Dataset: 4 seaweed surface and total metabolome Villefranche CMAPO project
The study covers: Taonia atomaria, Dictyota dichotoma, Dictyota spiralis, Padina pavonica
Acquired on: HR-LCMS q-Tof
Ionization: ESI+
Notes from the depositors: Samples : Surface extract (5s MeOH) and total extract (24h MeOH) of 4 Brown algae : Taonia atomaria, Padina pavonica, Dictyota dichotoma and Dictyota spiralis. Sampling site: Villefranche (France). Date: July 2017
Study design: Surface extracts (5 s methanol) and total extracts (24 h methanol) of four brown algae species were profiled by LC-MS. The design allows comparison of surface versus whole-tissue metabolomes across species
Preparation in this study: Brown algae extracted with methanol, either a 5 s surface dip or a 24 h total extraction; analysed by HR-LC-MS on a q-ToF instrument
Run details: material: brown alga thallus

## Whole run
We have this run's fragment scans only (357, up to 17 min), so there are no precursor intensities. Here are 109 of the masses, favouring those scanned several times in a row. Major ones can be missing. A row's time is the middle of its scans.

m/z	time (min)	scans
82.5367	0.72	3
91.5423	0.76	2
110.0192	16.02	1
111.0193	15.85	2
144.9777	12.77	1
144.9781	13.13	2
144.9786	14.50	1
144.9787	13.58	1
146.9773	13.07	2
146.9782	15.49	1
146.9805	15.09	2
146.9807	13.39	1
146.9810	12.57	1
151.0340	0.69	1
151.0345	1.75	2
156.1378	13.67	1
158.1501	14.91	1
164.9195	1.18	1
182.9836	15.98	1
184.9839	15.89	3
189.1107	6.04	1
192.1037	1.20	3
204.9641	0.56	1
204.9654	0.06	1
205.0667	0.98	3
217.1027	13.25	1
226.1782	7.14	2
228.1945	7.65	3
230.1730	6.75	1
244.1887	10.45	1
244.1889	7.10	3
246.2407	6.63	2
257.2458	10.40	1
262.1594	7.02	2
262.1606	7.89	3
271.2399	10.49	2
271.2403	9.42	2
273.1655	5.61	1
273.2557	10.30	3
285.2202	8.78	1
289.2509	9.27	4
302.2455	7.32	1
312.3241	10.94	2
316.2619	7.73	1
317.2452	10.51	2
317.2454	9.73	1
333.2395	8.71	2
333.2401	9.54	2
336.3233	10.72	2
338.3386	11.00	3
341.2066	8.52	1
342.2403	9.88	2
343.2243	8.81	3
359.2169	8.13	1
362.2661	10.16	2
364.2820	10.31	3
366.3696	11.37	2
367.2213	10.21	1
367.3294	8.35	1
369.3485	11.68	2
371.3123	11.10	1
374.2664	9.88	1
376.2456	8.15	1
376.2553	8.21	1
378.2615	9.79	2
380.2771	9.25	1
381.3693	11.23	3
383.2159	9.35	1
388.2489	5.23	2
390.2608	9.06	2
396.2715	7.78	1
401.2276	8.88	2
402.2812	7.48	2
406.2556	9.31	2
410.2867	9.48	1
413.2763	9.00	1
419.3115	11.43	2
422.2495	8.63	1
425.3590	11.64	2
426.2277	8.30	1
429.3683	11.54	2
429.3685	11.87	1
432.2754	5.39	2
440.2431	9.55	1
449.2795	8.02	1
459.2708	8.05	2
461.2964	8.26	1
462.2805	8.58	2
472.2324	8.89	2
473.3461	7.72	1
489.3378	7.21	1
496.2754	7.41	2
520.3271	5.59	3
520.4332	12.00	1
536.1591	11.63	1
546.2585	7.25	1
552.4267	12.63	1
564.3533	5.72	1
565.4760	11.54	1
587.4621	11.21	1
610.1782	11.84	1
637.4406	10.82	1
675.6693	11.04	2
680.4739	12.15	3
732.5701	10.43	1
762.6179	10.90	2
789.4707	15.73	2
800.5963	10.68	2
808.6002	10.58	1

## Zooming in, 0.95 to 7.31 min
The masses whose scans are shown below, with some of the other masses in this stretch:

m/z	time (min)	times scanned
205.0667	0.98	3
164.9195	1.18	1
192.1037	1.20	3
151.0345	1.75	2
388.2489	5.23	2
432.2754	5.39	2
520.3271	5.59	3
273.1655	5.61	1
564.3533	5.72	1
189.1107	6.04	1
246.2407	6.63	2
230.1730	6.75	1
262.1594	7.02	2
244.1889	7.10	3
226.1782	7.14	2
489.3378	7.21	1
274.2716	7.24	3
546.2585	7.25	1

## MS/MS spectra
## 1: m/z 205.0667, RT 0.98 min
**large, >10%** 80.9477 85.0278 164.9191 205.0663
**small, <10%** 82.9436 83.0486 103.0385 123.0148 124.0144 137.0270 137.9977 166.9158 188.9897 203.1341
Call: Best ion formula, uncertain: C6H14NaO6+. This scan alone may not settle the call. Much of the strong signal is not assigned to this ion.

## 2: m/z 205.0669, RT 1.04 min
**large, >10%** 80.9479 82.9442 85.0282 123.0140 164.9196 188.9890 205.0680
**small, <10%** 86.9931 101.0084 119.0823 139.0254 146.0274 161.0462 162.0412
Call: Best ion formula, uncertain: C6H14NaO6+. This scan alone may not settle the call. Much of the strong signal is not assigned to this ion.

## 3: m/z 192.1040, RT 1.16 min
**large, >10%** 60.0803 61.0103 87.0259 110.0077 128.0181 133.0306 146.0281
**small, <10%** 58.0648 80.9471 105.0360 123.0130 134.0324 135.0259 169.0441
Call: Ion formula C8H18NO2S+; adduct and structure open.
Peak assignments: 58.0648: C3H8N+; 60.0803: C3H10N+; 61.0103: C2H5S+; 87.0259: C4H7S+; 105.0360: C4H9OS+ loss of C4H9NO; 133.0306: C5H9O2S+ loss of C3H9N

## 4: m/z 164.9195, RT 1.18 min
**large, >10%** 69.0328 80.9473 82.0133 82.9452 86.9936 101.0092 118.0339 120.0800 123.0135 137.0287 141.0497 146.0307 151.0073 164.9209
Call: Unassigned.

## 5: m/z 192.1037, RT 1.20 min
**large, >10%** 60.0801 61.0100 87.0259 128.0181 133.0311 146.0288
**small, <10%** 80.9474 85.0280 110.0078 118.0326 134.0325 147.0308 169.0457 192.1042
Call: Ion formula C8H18NO2S+; adduct and structure open.
Peak assignments: 60.0801: C3H10N+; 61.0100: C2H5S+; 85.0280: C4H5O2+; 87.0259: C4H7S+; 133.0311: C5H9O2S+ loss of C3H9N; 192.1042: precursor

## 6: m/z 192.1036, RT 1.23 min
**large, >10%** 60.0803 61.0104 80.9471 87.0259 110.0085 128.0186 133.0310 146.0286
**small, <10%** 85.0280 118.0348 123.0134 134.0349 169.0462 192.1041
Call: Best ion formula, uncertain: C8H18NO2S+. The call may need more than this one scan.
Peak assignments: 60.0803: C3H10N+; 61.0104: C2H5S+; 85.0280: C4H5O2+; 87.0259: C4H7S+; 133.0310: C5H9O2S+ loss of C3H9N; 192.1041: precursor
Structure candidates for C8H18NO2S [M]+, most likely first: [(1S)-1-carboxy-3-methylsulfanylpropyl]-trimethylazanium, CSCCC(C(=O)O)[N+](C)(C)C 0.25; something else 0.75

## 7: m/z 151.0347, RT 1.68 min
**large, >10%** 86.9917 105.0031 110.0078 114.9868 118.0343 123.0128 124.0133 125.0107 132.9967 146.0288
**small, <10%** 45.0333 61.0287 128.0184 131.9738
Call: Low-mass fragments fit 45.0333 C2H5O+.

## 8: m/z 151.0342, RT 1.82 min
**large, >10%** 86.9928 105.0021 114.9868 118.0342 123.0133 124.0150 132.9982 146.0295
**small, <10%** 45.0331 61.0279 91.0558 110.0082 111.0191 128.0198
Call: Low-mass fragments fit 61.0279 C2H5O2+, 45.0331 C2H5O+.

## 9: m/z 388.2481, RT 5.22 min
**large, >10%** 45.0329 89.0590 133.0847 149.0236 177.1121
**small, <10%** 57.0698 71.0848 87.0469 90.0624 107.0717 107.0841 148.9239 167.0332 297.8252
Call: Likely Octaethylene glycol, OCCOCCOCCOCCOCCOCCOCCOCCO (C16H34O9, [M+NH4]+). Likely class: Organooxygen compounds.
Peak assignments: 45.0329: C2H5O+; 57.0698: C4H9+; 71.0848: C5H11+; 89.0590: C4H9O2+ (*CCOCCO); 107.0841: C8H11+; 133.0847: C6H13O3+ (*CCOCCOCCO); 167.0332: C8H7O4+; 177.1121: C8H17O4+ (*CCOCCOCCOCCO)
Structure candidates for C16H34O9 [M+NH4]+, most likely first: Octaethylene glycol, OCCOCCOCCOCCOCCOCCOCCOCCO 0.84; something else 0.16

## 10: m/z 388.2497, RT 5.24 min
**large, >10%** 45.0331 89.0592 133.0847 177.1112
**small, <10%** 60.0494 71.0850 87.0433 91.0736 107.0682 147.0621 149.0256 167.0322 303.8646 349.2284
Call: Likely Octaethylene glycol, OCCOCCOCCOCCOCCOCCOCCOCCO (C16H34O9, [M+NH4]+).
Peak assignments: 45.0331: C2H5O+; 71.0850: C5H11+; 87.0433: C4H7O2+; 89.0592: C4H9O2+ (*CCOCCO); 133.0847: C6H13O3+ (*CCOCCOCCO); 167.0322: C8H7O4+; 177.1112: C8H17O4+ (*CCOCCOCCOCCO)
Structure candidates for C16H34O9 [M+NH4]+, most likely first: Octaethylene glycol, OCCOCCOCCOCCOCCOCCOCCOCCO 0.84; something else 0.16

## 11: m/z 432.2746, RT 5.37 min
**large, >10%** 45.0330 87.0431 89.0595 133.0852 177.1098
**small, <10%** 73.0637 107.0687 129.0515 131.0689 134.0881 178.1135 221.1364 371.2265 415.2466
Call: Likely Nonaethylene glycol, OCCOCCOCCOCCOCCOCCOCCOCCOCCO (C18H38O10, [M+NH4]+).
Peak assignments: 45.0330: C2H5O+; 87.0431: C4H7O2+; 89.0595: C4H9O2+ (*CCOCCO); 131.0689: C6H11O3+; 133.0852: C6H13O3+ (*CCOCCOCCO)
Structure candidates for C18H38O10 [M+NH4]+, most likely first: Nonaethylene glycol, OCCOCCOCCOCCOCCOCCOCCOCCOCCO 0.80; something else 0.20

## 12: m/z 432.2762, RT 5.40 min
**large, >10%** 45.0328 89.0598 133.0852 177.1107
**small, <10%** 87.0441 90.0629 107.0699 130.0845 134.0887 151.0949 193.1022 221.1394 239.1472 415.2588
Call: Likely Nonaethylene glycol, OCCOCCOCCOCCOCCOCCOCCOCCOCCO (C18H38O10, [M+NH4]+). Likely class: Organooxygen compounds.
Peak assignments: 45.0328: C2H5O+; 87.0441: C4H7O2+; 89.0598: C4H9O2+ (*CCOCCO); 107.0699: C4H11O3+ (*OCCOCCO); 133.0852: C6H13O3+ (*CCOCCOCCO); 177.1107: C8H17O4+ (*CCOCCOCCOCCO)
Structure candidates for C18H38O10 [M+NH4]+, most likely first: Nonaethylene glycol, OCCOCCOCCOCCOCCOCCOCCOCCOCCO 0.83; something else 0.17

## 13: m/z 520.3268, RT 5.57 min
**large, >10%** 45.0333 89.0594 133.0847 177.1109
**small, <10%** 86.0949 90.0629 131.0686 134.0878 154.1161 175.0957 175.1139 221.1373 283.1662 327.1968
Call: [M+NH4]+ of C22H46O12: undecaethylene glycol, OCCOCCOCCOCCOCCOCCOCCOCCOCCOCCOCCO. Likely class: Organooxygen compounds.
Peak assignments: 45.0333: C2H5O+; 89.0594: C4H9O2+ (*CCOCCO); 133.0847: C6H13O3+ (*CCOCCOCCO); 177.1109: C8H17O4+ (*CCOCCOCCOCCO); 221.1373: C10H21O5+ (*CCOCCOCCOCCOCCO)
Structure candidates for C22H46O12 [M+NH4]+, most likely first: undecaethylene glycol, OCCOCCOCCOCCOCCOCCOCCOCCOCCOCCOCCO 0.92; something else 0.08

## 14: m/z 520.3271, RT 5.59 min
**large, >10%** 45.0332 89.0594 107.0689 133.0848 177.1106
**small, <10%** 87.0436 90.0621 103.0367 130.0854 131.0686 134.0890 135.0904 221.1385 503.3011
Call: [M+NH4]+ of C22H46O12: undecaethylene glycol, OCCOCCOCCOCCOCCOCCOCCOCCOCCOCCOCCO. Likely class: Organooxygen compounds.
Peak assignments: 45.0332: C2H5O+; 87.0436: C4H7O2+; 89.0594: C4H9O2+ (*CCOCCO); 107.0689: C4H11O3+ (*OCCOCCO); 133.0848: C6H13O3+ (*CCOCCOCCO); 177.1106: C8H17O4+ (*CCOCCOCCOCCO)
Structure candidates for C22H46O12 [M+NH4]+, most likely first: undecaethylene glycol, OCCOCCOCCOCCOCCOCCOCCOCCOCCOCCOCCO 0.93; something else 0.07

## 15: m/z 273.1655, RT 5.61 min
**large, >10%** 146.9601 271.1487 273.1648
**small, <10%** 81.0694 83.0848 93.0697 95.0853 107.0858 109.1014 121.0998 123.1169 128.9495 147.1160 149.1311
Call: Low-mass fragments fit 149.1311 C11H17+, 147.1160 C11H15+, 121.0998 C9H13+, 109.1014 C8H13+, 107.0858 C8H11+, 95.0853 C7H11+, 93.0697 C7H9+, 83.0848 C6H11+, 81.0694 C6H9+.

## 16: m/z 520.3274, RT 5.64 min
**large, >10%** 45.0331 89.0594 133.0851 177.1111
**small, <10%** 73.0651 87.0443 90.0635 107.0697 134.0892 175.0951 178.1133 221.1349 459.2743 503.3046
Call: [M+NH4]+ of C22H46O12: undecaethylene glycol, OCCOCCOCCOCCOCCOCCOCCOCCOCCOCCOCCO.
Peak assignments: 45.0331: C2H5O+; 87.0443: C4H7O2+; 89.0594: C4H9O2+ (*CCOCCO); 107.0697: C4H11O3+ (*OCCOCCO); 133.0851: C6H13O3+ (*CCOCCOCCO); 177.1111: C8H17O4+ (*CCOCCOCCOCCO); 503.3046: C22H47O12+ loss of NH3
Structure candidates for C22H46O12 [M+NH4]+, most likely first: undecaethylene glycol, OCCOCCOCCOCCOCCOCCOCCOCCOCCOCCOCCO 0.93; something else 0.07

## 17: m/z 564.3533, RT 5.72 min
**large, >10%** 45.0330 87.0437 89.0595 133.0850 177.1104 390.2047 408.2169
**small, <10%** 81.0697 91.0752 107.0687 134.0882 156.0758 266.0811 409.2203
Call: [M+NH4]+ of C24H50O13: dodecaethylene glycol, OCCOCCOCCOCCOCCOCCOCCOCCOCCOCCOCCOCCO. Likely class: Organooxygen compounds.
Peak assignments: 45.0330: C2H5O+; 81.0697: C6H9+; 87.0437: C4H7O2+; 89.0595: C4H9O2+ (*CCOCCO); 133.0850: C6H13O3+ (*CCOCCOCCO); 177.1104: C8H17O4+ (*CCOCCOCCOCCO)
Structure candidates for C24H50O13 [M+NH4]+, most likely first: dodecaethylene glycol, OCCOCCOCCOCCOCCOCCOCCOCCOCCOCCOCCOCCO 0.92; something else 0.08

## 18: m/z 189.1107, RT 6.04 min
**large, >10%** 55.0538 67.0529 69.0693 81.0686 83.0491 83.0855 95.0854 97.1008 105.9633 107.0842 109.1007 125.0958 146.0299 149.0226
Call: Ion formula C9H17O4+; adduct and structure open.
Peak assignments: 55.0538: C4H7+; 67.0529: C5H7+; 69.0693: C5H9+; 81.0686: C6H9+; 83.0491: C5H7O+; 83.0855: C6H11+; 95.0854: C7H11+ loss of C2H6O4; 97.1008: C7H13+ loss of C2H4O4; 107.0842: C8H11+; 109.1007: C8H13+ loss of CH4O4; 125.0958: C8H13O+ loss of CH2O2 + H2O
Structure candidates for C9H16O4 [M+H]+, most likely first: Azelaic acid, O=C(O)CCCCCCCC(=O)O 0.10; something else 0.90

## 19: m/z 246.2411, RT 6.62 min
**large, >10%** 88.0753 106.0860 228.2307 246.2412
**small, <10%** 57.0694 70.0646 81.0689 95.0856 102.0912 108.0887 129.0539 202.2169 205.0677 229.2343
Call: C14H32NO2+; most likely C14H31NO2 as [M+H]+. No structure assigned.
Peak assignments: 57.0694: C4H9+; 70.0646: C4H8N+; 81.0689: C6H9+; 88.0753: C4H10NO+; 95.0856: C7H11+; 102.0912: C5H12NO+; 106.0860: C4H12NO2+; 228.2307: C14H30NO+ loss of H2O; 246.2412: precursor
Structure candidates, most likely first: 2-[decyl(2-hydroxyethyl)amino]ethanol, CCCCCCCCCCN(CCO)CCO as [M+H]+ 0.35; Myristic acid, CCCCCCCCCCCCCC(=O)O as [M+NH4]+ 0.28; something else 0.37

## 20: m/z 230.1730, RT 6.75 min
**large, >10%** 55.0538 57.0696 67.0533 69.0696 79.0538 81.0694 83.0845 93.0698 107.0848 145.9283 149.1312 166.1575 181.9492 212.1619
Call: Best ion formula, uncertain: C12H24NO3+.
Peak assignments: 55.0538: C4H7+; 57.0696: C4H9+; 67.0533: C5H7+; 69.0696: C5H9+; 79.0538: C6H7+; 81.0694: C6H9+; 83.0845: C6H11+; 93.0698: C7H9+; 107.0848: C8H11+; 149.1312: C11H17+; 166.1575: C11H20N+ loss of CH2O2 + H2O

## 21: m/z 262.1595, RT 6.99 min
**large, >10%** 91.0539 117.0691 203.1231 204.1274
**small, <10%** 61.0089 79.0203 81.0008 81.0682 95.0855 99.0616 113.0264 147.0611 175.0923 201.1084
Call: Low-mass fragments fit 117.0691 C9H9+, 91.0539 C7H7+.

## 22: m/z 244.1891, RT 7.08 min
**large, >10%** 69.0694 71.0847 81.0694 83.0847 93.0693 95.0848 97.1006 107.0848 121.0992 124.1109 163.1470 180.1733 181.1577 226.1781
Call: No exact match. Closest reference: Brassylic acid, O=C(O)CCCCCCCCCCCC(=O)O ([M+H]+ 245.1747), shifted by -0.9840 (+HN -O). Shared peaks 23, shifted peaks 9. Ion C13H26NO3+, neutral C13H25NO3. Suggests O replaced by NH (such as acid to amide). The scaffold is a hypothesis.
Peak assignments: 69.0694: C5H9+; 71.0847: C5H11+; 81.0694: C6H9+; 83.0847: C6H11+; 93.0693: C7H9+; 95.0848: C7H11+; 97.1006: C7H13+; 107.0848: C8H11+; 124.1109: C8H14N+; 163.1470: C12H19+; 180.1733: C12H22N+ loss of CH2O2 + H2O; 181.1577: C12H21O+ loss of CH5NO2; 226.1781: C13H24NO2+ loss of H2O

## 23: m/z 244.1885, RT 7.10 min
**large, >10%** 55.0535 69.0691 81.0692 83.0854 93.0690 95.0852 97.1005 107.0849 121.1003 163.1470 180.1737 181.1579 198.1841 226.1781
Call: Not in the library, but it fragments like Brassylic acid (O=C(O)CCCCCCCCCCCC(=O)O) offset by -0.9840 = +HN -O. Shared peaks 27, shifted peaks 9. Likely C13H25NO3, observed as [M+H]+. Probably O replaced by NH (such as acid to amide); the site is not known. The link is tentative.
Peak assignments: 55.0535: C4H7+; 69.0691: C5H9+; 81.0692: C6H9+; 83.0854: C6H11+; 93.0690: C7H9+; 95.0852: C7H11+; 97.1005: C7H13+; 107.0849: C8H11+; 121.1003: C9H13+; 163.1470: C12H19+; 180.1737: C12H22N+ loss of CH2O2 + H2O; 181.1579: C12H21O+ loss of CH5NO2; 198.1841: C12H24NO+ loss of CH2O2; 226.1781: C13H24NO2+ loss of H2O

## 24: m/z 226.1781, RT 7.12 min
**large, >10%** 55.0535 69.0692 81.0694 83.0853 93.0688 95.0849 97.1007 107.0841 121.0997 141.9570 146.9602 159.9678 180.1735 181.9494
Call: Appears at about the same time as scan 22, and together they fit one molecule, C13H25NO3, as [M+H]+ there and [M+H-H2O]+ here. That would make the ion C13H24NO2+.
Peak assignments: 55.0535: C4H7+; 69.0692: C5H9+; 81.0694: C6H9+; 83.0853: C6H11+; 93.0688: C7H9+; 95.0849: C7H11+; 97.1007: C7H13+; 107.0841: C8H11+; 121.0997: C9H13+; 180.1735: C12H22N+ loss of CH2O2

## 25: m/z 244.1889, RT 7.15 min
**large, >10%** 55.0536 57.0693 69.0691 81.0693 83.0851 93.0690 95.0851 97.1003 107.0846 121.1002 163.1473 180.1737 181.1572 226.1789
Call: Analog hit: Brassylic acid | O=C(O)CCCCCCCCCCCC(=O)O | [M+H]+ | delta -0.9840 | +HN -O. 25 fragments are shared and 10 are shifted. Likely C13H25NO3, observed as [M+H]+. Likely change: O replaced by NH (such as acid to amide). The scaffold is a hypothesis.
Peak assignments: 55.0536: C4H7+; 57.0693: C4H9+; 69.0691: C5H9+; 81.0693: C6H9+; 83.0851: C6H11+; 93.0690: C7H9+; 95.0851: C7H11+; 97.1003: C7H13+; 107.0846: C8H11+; 121.1002: C9H13+; 163.1473: C12H19+; 180.1737: C12H22N+ loss of CH2O2 + H2O; 181.1572: C12H21O+ loss of CH5NO2; 226.1789: C13H24NO2+ loss of H2O

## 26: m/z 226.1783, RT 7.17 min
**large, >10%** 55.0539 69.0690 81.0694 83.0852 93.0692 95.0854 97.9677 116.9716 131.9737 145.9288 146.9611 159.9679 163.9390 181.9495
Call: Appears at about the same time as scan 22, and together they fit one molecule, C13H25NO3, as [M+H]+ there and [M+H-H2O]+ here. So this ion is probably C13H24NO2+.

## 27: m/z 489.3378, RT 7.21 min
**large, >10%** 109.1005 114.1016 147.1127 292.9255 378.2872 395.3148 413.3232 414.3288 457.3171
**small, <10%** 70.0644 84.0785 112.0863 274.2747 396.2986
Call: Low-mass fragments fit 114.1016 C5H12N3+, 112.0863 C5H10N3+, 109.1005 C8H13+, 70.0644 C4H8N+.

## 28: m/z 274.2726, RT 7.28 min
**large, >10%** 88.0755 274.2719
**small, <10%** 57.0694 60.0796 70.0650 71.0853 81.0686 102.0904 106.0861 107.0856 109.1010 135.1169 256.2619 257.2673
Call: Ion formula C16H36NO2+; adduct and structure open.
Peak assignments: 57.0694: C4H9+; 71.0853: C5H11+; 81.0686: C6H9+; 107.0856: C8H11+; 109.1010: C8H13+; 135.1169: C10H15+; 256.2619: C16H34NO+ loss of H2O; 274.2719: precursor

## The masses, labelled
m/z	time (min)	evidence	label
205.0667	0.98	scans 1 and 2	tentatively C6H14NaO6+ (the spectrum may be mixed)
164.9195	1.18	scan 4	not assigned
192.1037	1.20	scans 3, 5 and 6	C8H18NO2S+
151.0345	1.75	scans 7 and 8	not assigned
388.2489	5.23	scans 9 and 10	likely Octaethylene glycol, C16H34O9 [M+NH4]+, usually a lab contaminant
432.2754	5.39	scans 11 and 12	likely Nonaethylene glycol, C18H38O10 [M+NH4]+, usually a lab contaminant
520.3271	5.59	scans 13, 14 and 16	undecaethylene glycol, C22H46O12 [M+NH4]+, usually a lab contaminant
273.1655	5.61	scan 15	not assigned
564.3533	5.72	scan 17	dodecaethylene glycol, C24H50O13 [M+NH4]+, usually a lab contaminant
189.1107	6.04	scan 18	C9H17O4+
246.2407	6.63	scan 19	probably C14H31NO2 [M+H]+
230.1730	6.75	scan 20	tentatively C12H24NO3+
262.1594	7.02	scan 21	not assigned
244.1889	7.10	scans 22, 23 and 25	probably C13H25NO3 [M+H]+
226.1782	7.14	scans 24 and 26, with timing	probably [M+H-H2O]+ of the molecule that gives 244.1889 (C13H25NO3)
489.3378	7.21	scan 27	not assigned
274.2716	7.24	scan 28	C16H36NO2+
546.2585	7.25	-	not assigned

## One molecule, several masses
- At 7.10 min, 2 masses probably come from one molecule, C13H25NO3: 244.1889 [M+H]+ and 226.1782 [M+H-H2O]+.